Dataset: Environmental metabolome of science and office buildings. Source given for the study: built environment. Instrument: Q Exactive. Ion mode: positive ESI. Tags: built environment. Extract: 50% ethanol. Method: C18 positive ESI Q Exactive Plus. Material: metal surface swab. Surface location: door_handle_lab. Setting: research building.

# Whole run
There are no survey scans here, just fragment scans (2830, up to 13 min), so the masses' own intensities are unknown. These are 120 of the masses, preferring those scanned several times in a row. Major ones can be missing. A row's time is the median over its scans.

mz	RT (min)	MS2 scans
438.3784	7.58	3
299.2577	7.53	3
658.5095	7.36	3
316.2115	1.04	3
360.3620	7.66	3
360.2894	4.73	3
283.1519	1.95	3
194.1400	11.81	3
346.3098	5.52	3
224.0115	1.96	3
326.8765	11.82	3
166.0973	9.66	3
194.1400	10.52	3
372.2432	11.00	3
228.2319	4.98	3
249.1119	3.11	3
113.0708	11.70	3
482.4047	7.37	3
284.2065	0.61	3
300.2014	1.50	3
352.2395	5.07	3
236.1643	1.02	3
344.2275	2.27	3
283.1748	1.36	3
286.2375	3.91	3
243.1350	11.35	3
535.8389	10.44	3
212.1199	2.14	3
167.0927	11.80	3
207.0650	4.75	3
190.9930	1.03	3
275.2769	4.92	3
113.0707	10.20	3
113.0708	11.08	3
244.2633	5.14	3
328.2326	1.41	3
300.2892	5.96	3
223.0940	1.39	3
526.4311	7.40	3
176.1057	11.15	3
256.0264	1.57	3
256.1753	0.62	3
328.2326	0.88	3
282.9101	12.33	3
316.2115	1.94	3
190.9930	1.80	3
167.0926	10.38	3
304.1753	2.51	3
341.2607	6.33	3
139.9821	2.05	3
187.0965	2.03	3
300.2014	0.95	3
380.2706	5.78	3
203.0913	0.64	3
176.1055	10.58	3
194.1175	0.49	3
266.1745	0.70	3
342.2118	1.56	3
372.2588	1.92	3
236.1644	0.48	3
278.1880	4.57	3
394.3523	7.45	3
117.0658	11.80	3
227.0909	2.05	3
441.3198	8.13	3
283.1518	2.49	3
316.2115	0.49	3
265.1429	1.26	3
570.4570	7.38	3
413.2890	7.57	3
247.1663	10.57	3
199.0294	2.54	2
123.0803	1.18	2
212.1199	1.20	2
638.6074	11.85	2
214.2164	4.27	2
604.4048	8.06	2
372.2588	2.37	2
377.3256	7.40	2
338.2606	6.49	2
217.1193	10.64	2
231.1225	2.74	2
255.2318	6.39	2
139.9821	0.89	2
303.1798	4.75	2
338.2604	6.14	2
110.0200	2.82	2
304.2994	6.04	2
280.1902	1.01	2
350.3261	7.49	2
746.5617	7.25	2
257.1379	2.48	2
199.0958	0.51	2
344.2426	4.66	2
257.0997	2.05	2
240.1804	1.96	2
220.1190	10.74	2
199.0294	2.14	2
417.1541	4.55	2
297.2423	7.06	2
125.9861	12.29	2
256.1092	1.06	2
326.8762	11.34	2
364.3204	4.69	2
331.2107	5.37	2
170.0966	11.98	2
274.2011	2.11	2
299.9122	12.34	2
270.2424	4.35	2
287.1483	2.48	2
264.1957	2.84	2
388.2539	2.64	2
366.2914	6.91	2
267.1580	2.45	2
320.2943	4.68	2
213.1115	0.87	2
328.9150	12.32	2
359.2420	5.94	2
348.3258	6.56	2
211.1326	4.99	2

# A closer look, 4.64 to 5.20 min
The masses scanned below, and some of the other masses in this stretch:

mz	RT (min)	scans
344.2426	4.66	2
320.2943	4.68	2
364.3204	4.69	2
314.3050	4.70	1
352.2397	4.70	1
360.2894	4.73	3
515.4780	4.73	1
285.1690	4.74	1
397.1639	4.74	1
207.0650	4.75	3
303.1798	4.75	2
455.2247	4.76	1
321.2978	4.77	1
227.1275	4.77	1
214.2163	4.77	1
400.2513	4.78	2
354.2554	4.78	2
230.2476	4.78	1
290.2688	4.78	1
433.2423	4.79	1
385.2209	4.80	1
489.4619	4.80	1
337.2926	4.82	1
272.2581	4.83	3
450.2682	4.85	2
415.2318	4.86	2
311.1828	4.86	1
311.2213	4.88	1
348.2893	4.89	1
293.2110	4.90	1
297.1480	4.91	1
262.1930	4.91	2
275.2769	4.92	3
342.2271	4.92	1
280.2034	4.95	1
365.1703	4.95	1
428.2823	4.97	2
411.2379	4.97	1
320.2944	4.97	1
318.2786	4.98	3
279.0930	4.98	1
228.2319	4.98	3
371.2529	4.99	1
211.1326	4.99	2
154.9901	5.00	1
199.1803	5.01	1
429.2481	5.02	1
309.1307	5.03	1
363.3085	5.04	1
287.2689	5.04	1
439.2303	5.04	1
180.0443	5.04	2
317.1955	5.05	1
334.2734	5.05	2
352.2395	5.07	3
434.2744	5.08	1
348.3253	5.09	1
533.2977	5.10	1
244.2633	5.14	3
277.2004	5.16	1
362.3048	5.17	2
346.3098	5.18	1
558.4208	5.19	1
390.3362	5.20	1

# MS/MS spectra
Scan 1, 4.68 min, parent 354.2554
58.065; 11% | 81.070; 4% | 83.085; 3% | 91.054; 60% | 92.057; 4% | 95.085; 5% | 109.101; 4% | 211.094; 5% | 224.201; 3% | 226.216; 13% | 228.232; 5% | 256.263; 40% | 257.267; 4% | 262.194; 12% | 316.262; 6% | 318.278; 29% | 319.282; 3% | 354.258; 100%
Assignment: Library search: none. Formula: undetermined. Neutral losses: HCl to 318.278. Small ions: 109.101 C8H13+, 95.085 C7H11+, 91.054 C7H7+, 83.085 C6H11+, 81.070 C6H9+, 58.065 C3H8N+.

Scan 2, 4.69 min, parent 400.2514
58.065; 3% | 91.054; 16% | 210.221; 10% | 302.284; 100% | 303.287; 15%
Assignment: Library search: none. Candidate ion formulas, none certain: C21H38NO4S+ 0.86. If right, neutral C21H37NO4S, [M+H]+. Under C21H38NO4S+: assigned ions: 302.284 C21H36N+, 210.221 C14H28N+, 91.054 C7H7+.

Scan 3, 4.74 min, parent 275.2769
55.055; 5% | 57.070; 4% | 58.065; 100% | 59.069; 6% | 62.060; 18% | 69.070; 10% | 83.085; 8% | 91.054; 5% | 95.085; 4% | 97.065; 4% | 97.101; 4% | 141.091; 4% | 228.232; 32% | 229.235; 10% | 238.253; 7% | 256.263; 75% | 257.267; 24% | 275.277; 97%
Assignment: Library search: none. Formula: undetermined. Small ions: 69.070 C5H9+, 62.060 C2H8NO+, 58.065 C3H8N+.

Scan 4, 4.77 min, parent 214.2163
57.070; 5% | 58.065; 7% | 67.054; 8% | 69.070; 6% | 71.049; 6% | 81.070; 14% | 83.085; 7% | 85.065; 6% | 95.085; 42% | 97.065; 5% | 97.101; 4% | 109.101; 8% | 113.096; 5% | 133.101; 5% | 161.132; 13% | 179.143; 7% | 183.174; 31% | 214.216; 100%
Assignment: Ion formula probably C13H28NO+.
Assigned peaks:
- 57.070 C4H9+ loss of C9H19NO
- 58.065 C3H8N+ loss of C10H20O
- 67.054 C5H7+
- 69.070 C5H9+ loss of C8H19NO
- 71.049 C4H7O+ loss of C9H21N
- 81.070 C6H9+
- 83.085 C6H11+ loss of C7H17NO
- 85.065 C5H9O+ loss of C8H19N
- 95.085 C7H11+
- 97.065 C6H9O+
- 97.101 C7H13+ loss of C6H15NO
- 109.101 C8H13+
- 113.096 C7H13O+ loss of C6H15N
- 183.174 C12H23O+ loss of CH5N
- 214.216 precursor

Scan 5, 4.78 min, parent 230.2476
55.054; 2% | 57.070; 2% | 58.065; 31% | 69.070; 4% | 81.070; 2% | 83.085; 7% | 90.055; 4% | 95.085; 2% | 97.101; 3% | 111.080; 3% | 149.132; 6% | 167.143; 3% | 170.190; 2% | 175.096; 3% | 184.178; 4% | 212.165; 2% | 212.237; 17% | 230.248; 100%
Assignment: C14H32NO+; most likely C14H31NO as [M+H]+. No structure assigned.
Assigned peaks:
- 55.054 C4H7+
- 57.070 C4H9+ loss of C10H23NO
- 58.065 C3H8N+ loss of C11H24O
- 69.070 C5H9+
- 81.070 C6H9+
- 83.085 C6H11+
- 95.085 C7H11+
- 97.101 C7H13+
- 170.190 C11H24N+ loss of C3H8O
- 212.237 C14H30N+ loss of H2O
- 230.248 precursor

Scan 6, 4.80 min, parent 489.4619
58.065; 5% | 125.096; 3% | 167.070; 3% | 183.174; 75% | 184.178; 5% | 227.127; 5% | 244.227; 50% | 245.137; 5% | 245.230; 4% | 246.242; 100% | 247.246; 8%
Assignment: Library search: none. Candidate ion formulas, none certain: C28H61N2O4+ 0.14.

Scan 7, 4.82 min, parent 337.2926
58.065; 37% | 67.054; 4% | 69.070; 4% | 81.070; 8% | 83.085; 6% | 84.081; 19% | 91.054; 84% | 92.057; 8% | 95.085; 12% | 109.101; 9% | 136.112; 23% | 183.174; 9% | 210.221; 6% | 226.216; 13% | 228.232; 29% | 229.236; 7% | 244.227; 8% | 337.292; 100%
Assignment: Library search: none. Formula: undetermined. Small ions: 136.112 C9H14N+, 109.101 C8H13+, 95.085 C7H11+, 91.054 C7H7+, 84.081 C5H10N+, 83.085 C6H11+, 81.070 C6H9+, 58.065 C3H8N+.

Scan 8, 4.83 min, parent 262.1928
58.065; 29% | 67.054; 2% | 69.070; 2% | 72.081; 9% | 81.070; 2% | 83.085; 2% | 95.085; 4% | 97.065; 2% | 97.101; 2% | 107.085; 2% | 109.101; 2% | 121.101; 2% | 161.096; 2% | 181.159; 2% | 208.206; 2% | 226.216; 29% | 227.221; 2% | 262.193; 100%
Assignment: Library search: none. Formula: undetermined. Neutral losses: HCl to 226.216. Small ions: 121.101 C9H13+, 109.101 C8H13+, 107.085 C8H11+, 97.101 C7H13+, 97.065 C6H9O+, 95.085 C7H11+, 83.085 C6H11+, 81.070 C6H9+, 72.081 C4H10N+, 69.070 C5H9+, 67.054 C5H7+, 58.065 C3H8N+.

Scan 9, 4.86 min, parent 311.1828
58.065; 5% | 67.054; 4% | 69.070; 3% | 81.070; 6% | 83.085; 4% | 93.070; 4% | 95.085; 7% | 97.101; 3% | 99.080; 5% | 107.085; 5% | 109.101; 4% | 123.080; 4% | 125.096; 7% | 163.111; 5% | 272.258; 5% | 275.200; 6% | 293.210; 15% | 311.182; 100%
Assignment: C15H28NaO5+; most likely C15H28O5 as [M+Na]+. No structure assigned. This ion alone may not settle the call.
Assigned peaks:
- 67.054 C5H7+
- 69.070 C5H9+
- 81.070 C6H9+
- 83.085 C6H11+
- 93.070 C7H9+
- 95.085 C7H11+
- 97.101 C7H13+
- 99.080 C6H11O+
- 107.085 C8H11+
- 109.101 C8H13+
- 123.080 C8H11O+
- 125.096 C8H13O+ loss of C7H15NaO4
- 163.111 C11H15O+
- 311.182 precursor

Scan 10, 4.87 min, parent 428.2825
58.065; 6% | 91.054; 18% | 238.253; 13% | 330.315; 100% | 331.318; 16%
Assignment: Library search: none. Candidate ion formulas, none certain: C23H42NO4S+ 0.71. If right, neutral C23H41NO4S, [M+H]+. Under C23H42NO4S+: assigned ions: 330.315 C23H40N+, 238.253 C16H32N+, 91.054 C7H7+, 58.065 C3H8N+.

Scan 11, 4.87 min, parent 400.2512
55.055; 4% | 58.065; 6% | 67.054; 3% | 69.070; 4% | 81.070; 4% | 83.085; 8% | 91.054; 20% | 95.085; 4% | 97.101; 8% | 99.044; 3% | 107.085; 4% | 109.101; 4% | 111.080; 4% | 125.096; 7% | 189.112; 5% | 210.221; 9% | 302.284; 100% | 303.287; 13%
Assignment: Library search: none. Candidate ion formulas, none certain: C21H38NO4S+ 0.89. If right, neutral C21H37NO4S, [M+H]+. Under C21H38NO4S+: peaks explained: 302.284 C21H36N+, 210.221 C14H28N+, 189.112 C9H17O4+, 125.096 C8H13O+, 107.085 C8H11+, 97.101 C7H13+, 91.054 C7H7+, 83.085 C6H11+, 81.070 C6H9+, 58.065 C3H8N+.

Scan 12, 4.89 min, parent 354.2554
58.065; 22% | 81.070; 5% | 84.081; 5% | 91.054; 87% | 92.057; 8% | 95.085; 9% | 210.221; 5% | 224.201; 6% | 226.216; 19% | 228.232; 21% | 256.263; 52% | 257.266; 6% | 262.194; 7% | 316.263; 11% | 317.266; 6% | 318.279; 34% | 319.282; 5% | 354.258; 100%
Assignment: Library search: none. Formula: undetermined. Neutral losses: HCl to 318.279. Small ions: 95.085 C7H11+, 91.054 C7H7+, 84.081 C5H10N+, 81.070 C6H9+, 58.065 C3H8N+.

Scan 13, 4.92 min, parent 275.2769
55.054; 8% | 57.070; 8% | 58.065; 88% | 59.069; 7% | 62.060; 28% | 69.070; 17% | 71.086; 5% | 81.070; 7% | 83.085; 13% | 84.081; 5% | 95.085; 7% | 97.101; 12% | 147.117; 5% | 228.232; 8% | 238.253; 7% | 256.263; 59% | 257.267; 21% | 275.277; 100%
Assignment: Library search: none. Formula: undetermined. Small ions: 71.086 C5H11+, 69.070 C5H9+, 62.060 C2H8NO+, 58.065 C3H8N+, 57.070 C4H9+, 55.054 C4H7+.

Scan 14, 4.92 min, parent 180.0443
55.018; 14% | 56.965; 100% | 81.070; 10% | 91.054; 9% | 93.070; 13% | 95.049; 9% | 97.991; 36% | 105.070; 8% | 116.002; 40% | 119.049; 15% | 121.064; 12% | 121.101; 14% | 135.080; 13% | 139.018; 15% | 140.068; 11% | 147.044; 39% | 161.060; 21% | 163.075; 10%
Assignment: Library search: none. Formula: undetermined. Small ions: 105.070 C8H9+, 55.018 C3H3O+.

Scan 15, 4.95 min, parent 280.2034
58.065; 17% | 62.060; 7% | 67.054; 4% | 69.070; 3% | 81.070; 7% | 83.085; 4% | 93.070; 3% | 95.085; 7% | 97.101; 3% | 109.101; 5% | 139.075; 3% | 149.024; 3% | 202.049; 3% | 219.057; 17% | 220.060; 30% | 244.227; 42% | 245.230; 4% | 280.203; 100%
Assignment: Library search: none. Formula: undetermined. Neutral losses: HCl to 244.227. Small ions: 109.101 C8H13+, 97.101 C7H13+, 95.085 C7H11+, 93.070 C7H9+, 83.085 C6H11+, 81.070 C6H9+, 69.070 C5H9+, 67.054 C5H7+, 62.060 C2H8NO+, 58.065 C3H8N+.

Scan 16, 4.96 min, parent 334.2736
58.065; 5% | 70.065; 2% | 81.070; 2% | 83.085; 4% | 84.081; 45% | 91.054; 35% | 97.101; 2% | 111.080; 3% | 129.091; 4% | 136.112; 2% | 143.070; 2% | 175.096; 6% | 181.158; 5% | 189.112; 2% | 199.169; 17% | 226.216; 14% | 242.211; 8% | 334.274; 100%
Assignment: C21H36NO2+; most likely C21H36NO2 as [M]+. No structure assigned. Class: Benzene and substituted derivatives.
Assigned peaks:
- 58.065 C3H8N+
- 70.065 C4H8N+
- 81.070 C6H9+
- 83.085 C6H11+
- 84.081 C5H10N+
- 91.054 C7H7+
- 97.101 C7H13+
- 111.080 C7H11O+
- 129.091 C7H13O2+
- 136.112 C9H14N+ loss of C12H22O2
- 181.158 C12H21O+ loss of C9H15NO
- 199.169 C12H23O2+ loss of C9H13N
- 226.216 C14H28NO+ loss of C7H8O
- 242.211 C14H28NO2+ loss of C7H8
- 334.274 precursor

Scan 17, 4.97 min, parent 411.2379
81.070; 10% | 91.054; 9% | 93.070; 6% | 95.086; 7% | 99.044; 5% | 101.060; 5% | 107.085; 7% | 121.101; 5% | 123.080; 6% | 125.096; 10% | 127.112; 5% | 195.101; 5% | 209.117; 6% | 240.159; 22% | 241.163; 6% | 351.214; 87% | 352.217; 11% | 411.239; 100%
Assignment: Ion formula probably C22H35O7+. This ion alone may not settle the call.

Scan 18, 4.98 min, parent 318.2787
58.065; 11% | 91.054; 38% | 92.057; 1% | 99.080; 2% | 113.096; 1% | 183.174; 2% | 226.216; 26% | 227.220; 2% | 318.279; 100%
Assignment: Ion formula C21H36NO+; adduct and structure open. Class: Benzene and substituted derivatives.
Assigned peaks:
- 58.065 C3H8N+
- 91.054 C7H7+
- 99.080 C6H11O+
- 183.174 C12H23O+ loss of C9H13N
- 226.216 C14H28NO+ loss of C7H8
- 318.279 precursor

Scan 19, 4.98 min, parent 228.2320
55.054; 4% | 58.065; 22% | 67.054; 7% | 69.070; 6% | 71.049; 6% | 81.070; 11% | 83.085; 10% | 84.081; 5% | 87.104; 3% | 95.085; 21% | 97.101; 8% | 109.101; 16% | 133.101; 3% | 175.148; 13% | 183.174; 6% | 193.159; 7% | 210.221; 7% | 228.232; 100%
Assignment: Ion formula C14H30NO+; adduct and structure open.
Assigned peaks:
- 55.054 C4H7+ loss of C10H23NO
- 58.065 C3H8N+ loss of C11H22O
- 67.054 C5H7+
- 69.070 C5H9+ loss of C9H21NO
- 71.049 C4H7O+ loss of C10H23N
- 81.070 C6H9+
- 83.085 C6H11+ loss of C8H19NO
- 84.081 C5H10N+ loss of C9H20O
- 95.085 C7H11+
- 97.101 C7H13+ loss of C7H17NO
- 109.101 C8H13+
- 183.174 C12H23O+ loss of C2H7N
- 210.221 C14H28N+ loss of H2O
- 228.232 precursor

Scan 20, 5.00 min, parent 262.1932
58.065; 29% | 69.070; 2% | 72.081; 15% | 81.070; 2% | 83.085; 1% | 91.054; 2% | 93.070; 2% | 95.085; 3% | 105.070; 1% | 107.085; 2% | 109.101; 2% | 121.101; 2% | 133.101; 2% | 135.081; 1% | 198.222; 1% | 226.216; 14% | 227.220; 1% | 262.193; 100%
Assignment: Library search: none. Formula: undetermined. Neutral losses: HCl to 226.216. Small ions: 135.081 C9H11O+, 133.101 C10H13+, 121.101 C9H13+, 95.085 C7H11+, 93.070 C7H9+, 81.070 C6H9+, 72.081 C4H10N+, 69.070 C5H9+, 58.065 C3H8N+.

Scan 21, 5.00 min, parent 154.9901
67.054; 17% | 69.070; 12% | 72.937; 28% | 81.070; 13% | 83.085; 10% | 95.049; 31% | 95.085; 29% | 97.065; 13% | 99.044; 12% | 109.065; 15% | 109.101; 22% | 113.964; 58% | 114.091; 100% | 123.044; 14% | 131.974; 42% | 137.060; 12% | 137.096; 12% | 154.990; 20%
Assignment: Probably not a sample metabolite as such: iron adduct ion, FeC4H7N2O+. This scan alone may not settle the call.

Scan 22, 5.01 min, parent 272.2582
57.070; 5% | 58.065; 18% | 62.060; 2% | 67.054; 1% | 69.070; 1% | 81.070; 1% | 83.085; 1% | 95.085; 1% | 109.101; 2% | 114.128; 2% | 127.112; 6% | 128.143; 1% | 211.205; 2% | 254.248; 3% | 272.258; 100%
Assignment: Ion formula C16H34NO2+; adduct and structure open.
Assigned peaks:
- 57.070 C4H9+
- 58.065 C3H8N+
- 62.060 C2H8NO+
- 81.070 C6H9+
- 95.085 C7H11+
- 109.101 C8H13+
- 114.128 C7H16N+ loss of C9H18O2
- 127.112 C8H15O+ loss of C8H19NO
- 128.143 C8H18N+ loss of C8H16O2
- 211.205 C14H27O+ loss of C2H7NO
- 254.248 C16H32NO+ loss of H2O
- 272.258 precursor

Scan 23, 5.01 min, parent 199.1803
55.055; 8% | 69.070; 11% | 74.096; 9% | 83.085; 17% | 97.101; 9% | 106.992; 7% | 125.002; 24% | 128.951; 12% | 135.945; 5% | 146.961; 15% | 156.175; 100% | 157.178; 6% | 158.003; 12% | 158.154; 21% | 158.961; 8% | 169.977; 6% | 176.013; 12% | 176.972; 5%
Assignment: Ion formula probably C11H23N2O+.
Assigned peaks:
- 55.055 C4H7+ loss of C7H16N2O
- 69.070 C5H9+ loss of C6H14N2O
- 74.096 C4H12N+ loss of C7H11NO
- 83.085 C6H11+ loss of C5H12N2O
- 97.101 C7H13+ loss of C4H10N2O
- 156.175 C10H22N+ loss of HNCO
- 158.154 C9H20NO+ loss of C2H3N

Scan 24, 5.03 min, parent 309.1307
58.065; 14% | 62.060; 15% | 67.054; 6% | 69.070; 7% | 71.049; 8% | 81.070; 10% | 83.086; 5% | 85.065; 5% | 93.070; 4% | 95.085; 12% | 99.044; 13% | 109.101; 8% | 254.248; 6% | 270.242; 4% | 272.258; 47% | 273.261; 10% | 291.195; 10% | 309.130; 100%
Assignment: Ion formula C14H22NaO6+; adduct and structure open. This ion alone may not settle the call.

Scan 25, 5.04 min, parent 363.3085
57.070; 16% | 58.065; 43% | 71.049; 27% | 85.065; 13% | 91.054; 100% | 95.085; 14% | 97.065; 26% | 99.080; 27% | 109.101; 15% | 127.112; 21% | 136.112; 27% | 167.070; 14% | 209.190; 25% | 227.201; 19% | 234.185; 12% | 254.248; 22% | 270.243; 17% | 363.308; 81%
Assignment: Ion formula probably C23H40NO2+. What was isolated is the M+1 isotope of that ion.

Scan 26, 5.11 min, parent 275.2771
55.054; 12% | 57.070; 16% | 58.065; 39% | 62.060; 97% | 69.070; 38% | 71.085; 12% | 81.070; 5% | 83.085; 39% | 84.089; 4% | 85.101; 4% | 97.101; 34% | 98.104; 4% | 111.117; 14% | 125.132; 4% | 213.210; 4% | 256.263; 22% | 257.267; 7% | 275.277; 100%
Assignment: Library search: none. Formula: undetermined. Small ions: 71.085 C5H11+, 69.070 C5H9+, 62.060 C2H8NO+, 58.065 C3H8N+, 57.070 C4H9+, 55.054 C4H7+.

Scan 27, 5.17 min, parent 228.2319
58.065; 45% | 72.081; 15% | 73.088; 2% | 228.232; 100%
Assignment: Ion formula C14H30NO+; adduct and structure open.
Assigned peaks:
- 58.065 C3H8N+ loss of C11H22O
- 72.081 C4H10N+ loss of C10H20O
- 228.232 precursor

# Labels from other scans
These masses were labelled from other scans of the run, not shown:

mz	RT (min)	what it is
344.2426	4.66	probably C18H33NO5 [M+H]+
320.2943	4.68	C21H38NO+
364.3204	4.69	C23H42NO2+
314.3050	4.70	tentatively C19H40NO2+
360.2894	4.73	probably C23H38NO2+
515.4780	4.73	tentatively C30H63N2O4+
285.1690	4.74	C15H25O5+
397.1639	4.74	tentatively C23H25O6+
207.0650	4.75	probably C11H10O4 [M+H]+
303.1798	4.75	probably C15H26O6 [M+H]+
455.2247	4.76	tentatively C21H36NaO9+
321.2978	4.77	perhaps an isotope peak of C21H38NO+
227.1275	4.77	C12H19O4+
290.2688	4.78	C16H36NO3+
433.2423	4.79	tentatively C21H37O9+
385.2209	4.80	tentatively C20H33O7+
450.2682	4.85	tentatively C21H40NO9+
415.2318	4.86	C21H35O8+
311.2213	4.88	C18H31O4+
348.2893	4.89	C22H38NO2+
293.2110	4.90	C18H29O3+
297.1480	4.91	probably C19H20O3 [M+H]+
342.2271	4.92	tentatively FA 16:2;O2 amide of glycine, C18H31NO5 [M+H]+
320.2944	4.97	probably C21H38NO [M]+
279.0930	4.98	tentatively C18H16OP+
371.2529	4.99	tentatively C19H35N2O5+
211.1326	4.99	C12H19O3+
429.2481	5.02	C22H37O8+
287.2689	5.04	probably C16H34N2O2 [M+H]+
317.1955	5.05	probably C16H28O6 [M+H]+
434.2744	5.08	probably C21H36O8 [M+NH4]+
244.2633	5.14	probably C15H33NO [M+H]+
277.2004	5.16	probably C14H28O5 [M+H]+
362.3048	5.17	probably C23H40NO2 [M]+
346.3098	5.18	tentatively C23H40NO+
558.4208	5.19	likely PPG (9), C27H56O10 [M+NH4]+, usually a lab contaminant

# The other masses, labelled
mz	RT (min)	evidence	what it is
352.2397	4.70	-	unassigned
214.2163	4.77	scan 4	tentatively C13H28NO+
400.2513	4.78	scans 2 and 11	unassigned
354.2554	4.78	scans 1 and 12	unassigned
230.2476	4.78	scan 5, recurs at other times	probably C14H31NO [M+H]+ (perhaps background, or a peak's tail)
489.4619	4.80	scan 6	unassigned
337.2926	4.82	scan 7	unassigned
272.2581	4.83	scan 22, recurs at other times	C16H34NO2+ (perhaps background, or a peak's tail)
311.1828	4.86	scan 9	probably C15H28O5 [M+Na]+
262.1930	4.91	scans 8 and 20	unassigned
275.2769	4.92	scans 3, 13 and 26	unassigned
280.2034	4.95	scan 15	unassigned
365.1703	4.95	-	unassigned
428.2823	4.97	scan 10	unassigned
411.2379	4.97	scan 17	tentatively C22H35O7+
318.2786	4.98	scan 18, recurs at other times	C21H36NO+ (perhaps background, or a peak's tail)
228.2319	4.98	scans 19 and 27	C14H30NO+
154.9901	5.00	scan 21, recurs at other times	probably an iron adduct ion (perhaps background, or a peak's tail)
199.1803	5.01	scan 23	tentatively C11H23N2O+
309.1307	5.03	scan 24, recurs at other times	probably C14H22NaO6+ (perhaps background, or a peak's tail)
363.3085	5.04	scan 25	perhaps an isotope peak of C23H40NO2+
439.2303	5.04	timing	probably [M+Na]+ of the molecule that gives 434.2744 (C21H36O8)
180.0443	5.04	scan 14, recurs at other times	unassigned (perhaps background, or a peak's tail)
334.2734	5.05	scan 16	probably C21H36NO2 [M]+
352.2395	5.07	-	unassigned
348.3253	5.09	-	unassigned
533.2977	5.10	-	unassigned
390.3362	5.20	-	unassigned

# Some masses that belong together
- At 5.08 min, 2 masses probably come from one molecule, C21H36O8: 434.2744 [M+NH4]+ and 439.2303 [M+Na]+.